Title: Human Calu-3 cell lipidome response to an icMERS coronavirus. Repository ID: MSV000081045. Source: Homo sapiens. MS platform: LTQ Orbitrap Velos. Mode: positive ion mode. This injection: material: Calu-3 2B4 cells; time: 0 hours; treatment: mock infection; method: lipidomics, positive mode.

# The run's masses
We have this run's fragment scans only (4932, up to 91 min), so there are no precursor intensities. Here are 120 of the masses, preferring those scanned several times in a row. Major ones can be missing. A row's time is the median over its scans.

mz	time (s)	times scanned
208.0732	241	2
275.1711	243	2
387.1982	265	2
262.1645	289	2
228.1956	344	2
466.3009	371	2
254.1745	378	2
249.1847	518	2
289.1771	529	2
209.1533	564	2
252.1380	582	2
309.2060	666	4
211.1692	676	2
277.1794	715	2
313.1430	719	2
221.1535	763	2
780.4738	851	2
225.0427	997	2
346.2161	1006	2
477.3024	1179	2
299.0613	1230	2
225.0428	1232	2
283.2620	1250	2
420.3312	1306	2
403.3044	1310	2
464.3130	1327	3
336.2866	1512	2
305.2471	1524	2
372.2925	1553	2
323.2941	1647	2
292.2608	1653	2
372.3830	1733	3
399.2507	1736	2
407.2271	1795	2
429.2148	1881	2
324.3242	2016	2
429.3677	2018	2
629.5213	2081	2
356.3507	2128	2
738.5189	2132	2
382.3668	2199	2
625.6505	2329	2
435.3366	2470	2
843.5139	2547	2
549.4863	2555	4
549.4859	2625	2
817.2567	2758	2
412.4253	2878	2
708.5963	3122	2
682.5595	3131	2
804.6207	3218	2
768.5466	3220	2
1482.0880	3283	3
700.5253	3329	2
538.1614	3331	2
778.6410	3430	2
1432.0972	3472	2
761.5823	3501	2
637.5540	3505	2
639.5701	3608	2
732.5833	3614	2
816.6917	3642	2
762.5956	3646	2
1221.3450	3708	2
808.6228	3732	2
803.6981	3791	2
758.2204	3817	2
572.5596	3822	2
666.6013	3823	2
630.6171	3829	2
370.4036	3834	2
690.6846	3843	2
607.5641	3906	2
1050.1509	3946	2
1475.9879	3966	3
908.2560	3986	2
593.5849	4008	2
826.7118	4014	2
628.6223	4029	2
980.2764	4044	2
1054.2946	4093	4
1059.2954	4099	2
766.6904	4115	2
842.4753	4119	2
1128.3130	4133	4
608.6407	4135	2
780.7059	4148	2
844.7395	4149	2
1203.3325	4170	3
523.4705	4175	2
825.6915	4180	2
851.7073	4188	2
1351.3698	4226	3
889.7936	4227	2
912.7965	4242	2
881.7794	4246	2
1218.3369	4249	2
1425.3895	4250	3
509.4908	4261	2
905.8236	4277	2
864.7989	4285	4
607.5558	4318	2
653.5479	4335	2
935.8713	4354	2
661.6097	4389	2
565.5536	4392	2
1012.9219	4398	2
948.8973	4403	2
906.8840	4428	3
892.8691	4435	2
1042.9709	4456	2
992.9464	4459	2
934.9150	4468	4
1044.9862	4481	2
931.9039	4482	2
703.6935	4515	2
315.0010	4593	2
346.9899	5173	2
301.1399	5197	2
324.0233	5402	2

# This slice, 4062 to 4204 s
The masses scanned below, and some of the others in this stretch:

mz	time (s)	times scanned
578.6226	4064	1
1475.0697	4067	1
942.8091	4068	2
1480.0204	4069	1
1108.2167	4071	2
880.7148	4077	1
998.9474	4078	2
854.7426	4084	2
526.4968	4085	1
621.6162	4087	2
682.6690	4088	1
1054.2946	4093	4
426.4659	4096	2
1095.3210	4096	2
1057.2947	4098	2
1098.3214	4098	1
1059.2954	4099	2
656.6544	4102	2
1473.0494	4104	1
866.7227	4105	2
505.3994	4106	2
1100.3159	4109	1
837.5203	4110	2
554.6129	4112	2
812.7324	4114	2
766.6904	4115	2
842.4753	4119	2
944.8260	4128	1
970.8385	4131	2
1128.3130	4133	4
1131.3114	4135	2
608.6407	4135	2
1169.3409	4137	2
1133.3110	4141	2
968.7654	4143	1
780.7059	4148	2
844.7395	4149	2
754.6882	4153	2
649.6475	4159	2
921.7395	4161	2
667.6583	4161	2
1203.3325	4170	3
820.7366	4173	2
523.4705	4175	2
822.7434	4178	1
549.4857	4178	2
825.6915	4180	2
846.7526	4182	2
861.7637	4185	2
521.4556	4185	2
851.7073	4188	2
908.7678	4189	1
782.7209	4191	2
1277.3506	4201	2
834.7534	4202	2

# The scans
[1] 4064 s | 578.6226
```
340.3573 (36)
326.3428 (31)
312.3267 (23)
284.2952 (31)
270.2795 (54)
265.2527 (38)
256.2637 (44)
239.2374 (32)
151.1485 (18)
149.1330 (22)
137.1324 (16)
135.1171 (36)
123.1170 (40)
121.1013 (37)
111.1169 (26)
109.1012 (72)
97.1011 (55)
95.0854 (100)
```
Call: C39H80NO+; most likely C39H79NO as [M+H]+. No structure assigned. Confidence 0.82.
Fragment ions:
340.3573 C22H46NO+
326.3428 C21H44NO+
312.3267 C20H42NO+
284.2952 C18H38NO+
270.2795 C17H36NO+
265.2527 C18H33O+
256.2637 C16H34NO+
239.2374 C16H31O+
151.1485 C11H19+
149.1330 C11H17+
137.1324 C10H17+
135.1171 C10H15+
123.1170 C9H15+
121.1013 C9H13+
111.1169 C8H15+
109.1012 C8H13+
97.1011 C7H13+
95.0854 C7H11+
Ranked candidates for C39H79NO [M+H]+:
nonatriacontanamide, CCCCCCCCCCCCCCCCCCCCCCCCCCCCCCCCCCCCCCC(N)=O: 18%
something else: 82%

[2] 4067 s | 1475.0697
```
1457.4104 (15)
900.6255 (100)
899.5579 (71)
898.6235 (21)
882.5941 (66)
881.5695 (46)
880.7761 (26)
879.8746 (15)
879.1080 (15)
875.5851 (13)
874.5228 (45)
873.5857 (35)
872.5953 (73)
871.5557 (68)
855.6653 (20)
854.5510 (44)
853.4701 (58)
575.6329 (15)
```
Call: Best ion formula, uncertain: C81H154NO17P2+. A better scan would help confirm this. Much of the strong signal is not assigned to this ion.

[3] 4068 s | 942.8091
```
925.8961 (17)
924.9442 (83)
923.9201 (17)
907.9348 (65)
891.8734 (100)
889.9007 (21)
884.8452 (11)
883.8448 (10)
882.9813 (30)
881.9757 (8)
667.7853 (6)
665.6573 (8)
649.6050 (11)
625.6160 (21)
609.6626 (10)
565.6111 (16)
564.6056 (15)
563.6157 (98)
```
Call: Best ion formula, uncertain: C59H108NO7+. Much of the strong signal is not assigned to this ion.

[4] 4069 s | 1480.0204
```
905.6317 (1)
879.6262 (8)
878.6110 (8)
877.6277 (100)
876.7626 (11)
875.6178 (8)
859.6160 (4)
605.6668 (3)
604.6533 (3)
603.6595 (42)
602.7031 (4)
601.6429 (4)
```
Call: Best ion formula, uncertain: C81H150NaO17P2+. A better scan would help confirm this. Much of the strong signal is not assigned to this ion.

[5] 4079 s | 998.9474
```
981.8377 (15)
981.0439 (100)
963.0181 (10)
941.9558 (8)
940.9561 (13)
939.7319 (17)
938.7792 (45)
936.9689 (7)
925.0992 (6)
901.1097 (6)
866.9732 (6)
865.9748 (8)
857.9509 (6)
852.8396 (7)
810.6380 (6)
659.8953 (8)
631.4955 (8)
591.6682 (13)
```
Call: Best ion formula, uncertain: C65H124NO5+. A better scan would help confirm this.

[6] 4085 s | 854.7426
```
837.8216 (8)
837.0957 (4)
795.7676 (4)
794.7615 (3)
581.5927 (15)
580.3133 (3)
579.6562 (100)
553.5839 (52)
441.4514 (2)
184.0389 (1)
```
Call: Composition C51H100NO8+; not identified further. A better scan would help confirm this.

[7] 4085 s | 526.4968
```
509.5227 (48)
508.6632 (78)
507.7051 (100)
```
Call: Reads as inorganic or metal-containing ion. A better scan would help confirm this. Confidence 0.55.

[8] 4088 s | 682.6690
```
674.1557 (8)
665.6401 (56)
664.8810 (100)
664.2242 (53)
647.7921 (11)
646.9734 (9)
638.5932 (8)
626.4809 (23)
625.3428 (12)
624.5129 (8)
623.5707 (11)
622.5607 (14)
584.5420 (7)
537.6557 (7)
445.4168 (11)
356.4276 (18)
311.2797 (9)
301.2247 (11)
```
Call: Best ion formula, uncertain: C43H88NO4+.

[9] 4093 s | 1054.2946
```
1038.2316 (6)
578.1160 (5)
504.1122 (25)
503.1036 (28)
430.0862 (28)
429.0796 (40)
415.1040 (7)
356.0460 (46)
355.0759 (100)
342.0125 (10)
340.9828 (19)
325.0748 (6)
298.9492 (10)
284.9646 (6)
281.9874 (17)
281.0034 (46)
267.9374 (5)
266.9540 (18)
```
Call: Reads as siloxane background ion. A better scan would help confirm this. Confidence 0.93.

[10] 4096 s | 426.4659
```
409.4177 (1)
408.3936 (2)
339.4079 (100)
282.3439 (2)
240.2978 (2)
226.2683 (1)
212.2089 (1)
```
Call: Composition C28H60NO+; not identified further. A better scan would help confirm this. Much of the strong signal is not assigned to this ion.

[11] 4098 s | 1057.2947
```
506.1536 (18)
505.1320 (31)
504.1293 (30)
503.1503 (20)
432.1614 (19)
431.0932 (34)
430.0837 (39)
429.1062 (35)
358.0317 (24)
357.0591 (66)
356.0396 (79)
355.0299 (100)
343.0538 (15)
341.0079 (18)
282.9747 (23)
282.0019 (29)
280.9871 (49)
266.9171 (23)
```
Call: Reads as siloxane background ion. A better scan would help confirm this. Confidence 0.93.

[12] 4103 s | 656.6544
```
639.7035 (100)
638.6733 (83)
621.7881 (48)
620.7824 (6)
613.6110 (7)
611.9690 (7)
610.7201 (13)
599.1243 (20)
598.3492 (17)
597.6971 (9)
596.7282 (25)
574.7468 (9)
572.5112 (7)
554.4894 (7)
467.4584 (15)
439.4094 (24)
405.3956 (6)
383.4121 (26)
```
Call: Best ion formula, uncertain: C41H86NO4+. A better scan would help confirm this.

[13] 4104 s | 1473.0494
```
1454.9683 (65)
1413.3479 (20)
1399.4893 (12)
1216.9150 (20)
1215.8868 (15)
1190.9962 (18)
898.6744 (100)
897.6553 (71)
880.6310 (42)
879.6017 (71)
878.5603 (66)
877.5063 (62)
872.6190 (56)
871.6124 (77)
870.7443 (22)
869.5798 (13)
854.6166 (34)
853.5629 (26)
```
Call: Best ion formula, uncertain: C81H152NO17P2+. Much of the strong signal is not assigned to this ion.

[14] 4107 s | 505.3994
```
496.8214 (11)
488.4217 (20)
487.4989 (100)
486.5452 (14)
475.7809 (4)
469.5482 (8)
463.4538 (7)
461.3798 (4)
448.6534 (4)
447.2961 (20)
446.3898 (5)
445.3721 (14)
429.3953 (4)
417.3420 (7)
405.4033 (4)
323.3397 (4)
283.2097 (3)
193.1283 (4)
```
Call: Best ion formula, uncertain: C30H53N2O4+. A better scan would help confirm this.

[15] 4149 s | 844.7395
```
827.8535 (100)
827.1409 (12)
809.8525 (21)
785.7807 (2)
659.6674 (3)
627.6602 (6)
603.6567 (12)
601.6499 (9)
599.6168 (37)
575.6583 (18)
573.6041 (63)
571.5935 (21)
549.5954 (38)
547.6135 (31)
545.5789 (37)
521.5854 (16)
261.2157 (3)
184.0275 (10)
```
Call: Best ion formula, uncertain: C53H98NO6+. A better scan would help confirm this.

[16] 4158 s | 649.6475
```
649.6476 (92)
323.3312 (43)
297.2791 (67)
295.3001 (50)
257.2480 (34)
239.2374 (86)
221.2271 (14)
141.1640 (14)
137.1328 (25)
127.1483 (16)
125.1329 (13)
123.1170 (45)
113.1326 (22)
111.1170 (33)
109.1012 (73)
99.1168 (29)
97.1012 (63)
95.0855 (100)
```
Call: Best ion formula, uncertain: C43H85O3+. This ion alone may not settle the call. Confidence 0.54.
Fragment ions:
649.6476 precursor
323.3312 C22H43O+
297.2791 C19H37O2+
295.3001 C20H39O+
257.2480 C16H33O2+
239.2374 C16H31O+
221.2271 C16H29+
141.1640 C10H21+
137.1328 C10H17+
127.1483 C9H19+
125.1329 C9H17+
123.1170 C9H15+
113.1326 C8H17+
111.1170 C8H15+
109.1012 C8H13+
99.1168 C7H15+
97.1012 C7H13+
95.0855 C7H11+

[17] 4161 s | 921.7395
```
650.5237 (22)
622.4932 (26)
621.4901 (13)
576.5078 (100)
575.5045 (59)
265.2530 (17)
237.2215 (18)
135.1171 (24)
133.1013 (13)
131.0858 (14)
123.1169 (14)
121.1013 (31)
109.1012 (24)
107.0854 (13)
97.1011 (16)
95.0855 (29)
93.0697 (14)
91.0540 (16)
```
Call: Small ions: 135.1171 C10H15+, 133.1013 C10H13+, 131.0858 C10H11+, 123.1169 C9H15+, 121.1013 C9H13+, 109.1012 C8H13+, 107.0854 C8H11+, 97.1011 C7H13+, 95.0855 C7H11+, 93.0697 C7H9+, 91.0540 C7H7+.

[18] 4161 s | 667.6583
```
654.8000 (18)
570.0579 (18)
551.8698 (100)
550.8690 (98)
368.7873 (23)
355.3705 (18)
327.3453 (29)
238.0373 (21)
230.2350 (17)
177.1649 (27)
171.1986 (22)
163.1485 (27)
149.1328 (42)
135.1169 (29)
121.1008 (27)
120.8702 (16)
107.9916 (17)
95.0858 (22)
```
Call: Best ion formula, uncertain: C43H87O4+. A better scan would help confirm this.

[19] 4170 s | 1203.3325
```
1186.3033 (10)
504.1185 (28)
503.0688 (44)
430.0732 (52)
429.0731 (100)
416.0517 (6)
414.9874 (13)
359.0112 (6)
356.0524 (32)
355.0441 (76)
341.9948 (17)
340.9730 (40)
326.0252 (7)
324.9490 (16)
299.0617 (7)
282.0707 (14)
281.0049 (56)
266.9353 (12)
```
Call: Reads as siloxane background ion. A better scan would help confirm this. Confidence 0.93.

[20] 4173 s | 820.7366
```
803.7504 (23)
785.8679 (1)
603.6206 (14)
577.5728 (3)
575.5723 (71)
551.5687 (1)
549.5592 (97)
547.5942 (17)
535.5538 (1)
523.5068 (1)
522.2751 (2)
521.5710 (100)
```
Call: Composition C51H98NO6+; not identified further. A better scan would help confirm this.

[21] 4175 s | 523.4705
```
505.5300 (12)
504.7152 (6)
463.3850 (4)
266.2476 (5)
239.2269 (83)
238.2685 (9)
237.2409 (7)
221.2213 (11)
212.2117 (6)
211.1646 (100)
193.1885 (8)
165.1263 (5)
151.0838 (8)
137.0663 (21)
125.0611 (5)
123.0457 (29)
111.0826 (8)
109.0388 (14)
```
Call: Composition C33H63O4+; not identified further. A better scan would help confirm this.

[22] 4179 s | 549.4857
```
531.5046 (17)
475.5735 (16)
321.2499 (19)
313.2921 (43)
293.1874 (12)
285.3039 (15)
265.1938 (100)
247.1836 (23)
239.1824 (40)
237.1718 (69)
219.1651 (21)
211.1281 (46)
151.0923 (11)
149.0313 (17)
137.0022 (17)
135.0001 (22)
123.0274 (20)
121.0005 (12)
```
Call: Composition C35H65O4+; not identified further. A better scan would help confirm this. Much of the strong signal is not assigned to this ion.

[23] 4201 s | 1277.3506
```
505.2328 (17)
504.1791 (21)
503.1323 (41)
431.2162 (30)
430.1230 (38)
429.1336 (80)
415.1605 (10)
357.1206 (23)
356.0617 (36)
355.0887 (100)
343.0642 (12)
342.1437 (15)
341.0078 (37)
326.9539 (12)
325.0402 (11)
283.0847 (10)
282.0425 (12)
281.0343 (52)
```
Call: Reads as siloxane background ion. A better scan would help confirm this. Confidence 0.93.

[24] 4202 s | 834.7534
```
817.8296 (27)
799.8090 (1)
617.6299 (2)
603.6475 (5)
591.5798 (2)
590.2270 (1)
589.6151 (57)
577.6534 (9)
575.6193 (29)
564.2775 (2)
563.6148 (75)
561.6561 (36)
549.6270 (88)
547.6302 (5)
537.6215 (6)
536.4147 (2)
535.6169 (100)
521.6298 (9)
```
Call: Composition C52H100NO6+; not identified further. A better scan would help confirm this. Confidence 0.97.
Fragment ions:
603.6475 C42H83O+
563.6148 C39H79O+
535.6169 C38H79+

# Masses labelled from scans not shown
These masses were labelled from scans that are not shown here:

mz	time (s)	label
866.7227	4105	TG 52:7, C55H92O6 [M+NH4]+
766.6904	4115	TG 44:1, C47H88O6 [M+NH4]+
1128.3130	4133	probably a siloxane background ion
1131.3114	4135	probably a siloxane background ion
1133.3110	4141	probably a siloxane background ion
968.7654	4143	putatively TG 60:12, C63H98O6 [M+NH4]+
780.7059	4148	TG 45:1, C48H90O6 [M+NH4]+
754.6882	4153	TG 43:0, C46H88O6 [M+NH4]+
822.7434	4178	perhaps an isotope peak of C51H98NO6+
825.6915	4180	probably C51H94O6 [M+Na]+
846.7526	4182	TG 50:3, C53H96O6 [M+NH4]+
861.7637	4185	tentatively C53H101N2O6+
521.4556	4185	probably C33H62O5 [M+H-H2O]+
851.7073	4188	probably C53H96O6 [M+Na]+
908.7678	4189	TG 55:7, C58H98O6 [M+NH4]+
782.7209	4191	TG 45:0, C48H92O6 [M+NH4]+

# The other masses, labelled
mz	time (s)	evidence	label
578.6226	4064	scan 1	probably C39H79NO [M+H]+
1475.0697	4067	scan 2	tentatively C81H154NO17P2+ (the spectrum may be mixed)
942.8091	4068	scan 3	tentatively C59H108NO7+ (the spectrum may be mixed)
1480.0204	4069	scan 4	tentatively C81H150NaO17P2+ (the spectrum may be mixed)
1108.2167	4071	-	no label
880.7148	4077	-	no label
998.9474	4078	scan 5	tentatively C65H124NO5+
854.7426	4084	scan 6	probably C51H100NO8+
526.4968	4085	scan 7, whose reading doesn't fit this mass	no label
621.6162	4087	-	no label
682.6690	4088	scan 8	tentatively C43H88NO4+
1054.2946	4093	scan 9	probably a siloxane background ion
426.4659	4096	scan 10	probably C28H60NO+ (the spectrum may be mixed)
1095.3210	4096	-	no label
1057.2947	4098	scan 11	probably a siloxane background ion
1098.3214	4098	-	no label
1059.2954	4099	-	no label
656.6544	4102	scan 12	tentatively C41H86NO4+
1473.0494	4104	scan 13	tentatively C81H152NO17P2+ (the spectrum may be mixed)
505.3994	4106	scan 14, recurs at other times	tentatively C30H53N2O4+ (perhaps background, or a peak's tail)
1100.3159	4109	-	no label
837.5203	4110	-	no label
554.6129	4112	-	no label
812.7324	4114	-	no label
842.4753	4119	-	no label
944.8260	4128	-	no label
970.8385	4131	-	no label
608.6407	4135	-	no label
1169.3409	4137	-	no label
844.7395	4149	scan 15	tentatively C53H98NO6+
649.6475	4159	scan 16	tentatively C43H85O3+
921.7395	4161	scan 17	no label
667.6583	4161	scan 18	tentatively C43H87O4+
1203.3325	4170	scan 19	probably a siloxane background ion
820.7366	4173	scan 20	probably C51H98NO6+
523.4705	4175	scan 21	probably C33H63O4+
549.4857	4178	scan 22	probably C35H65O4+ (the spectrum may be mixed)
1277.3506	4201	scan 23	probably a siloxane background ion
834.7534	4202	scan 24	probably C52H100NO6+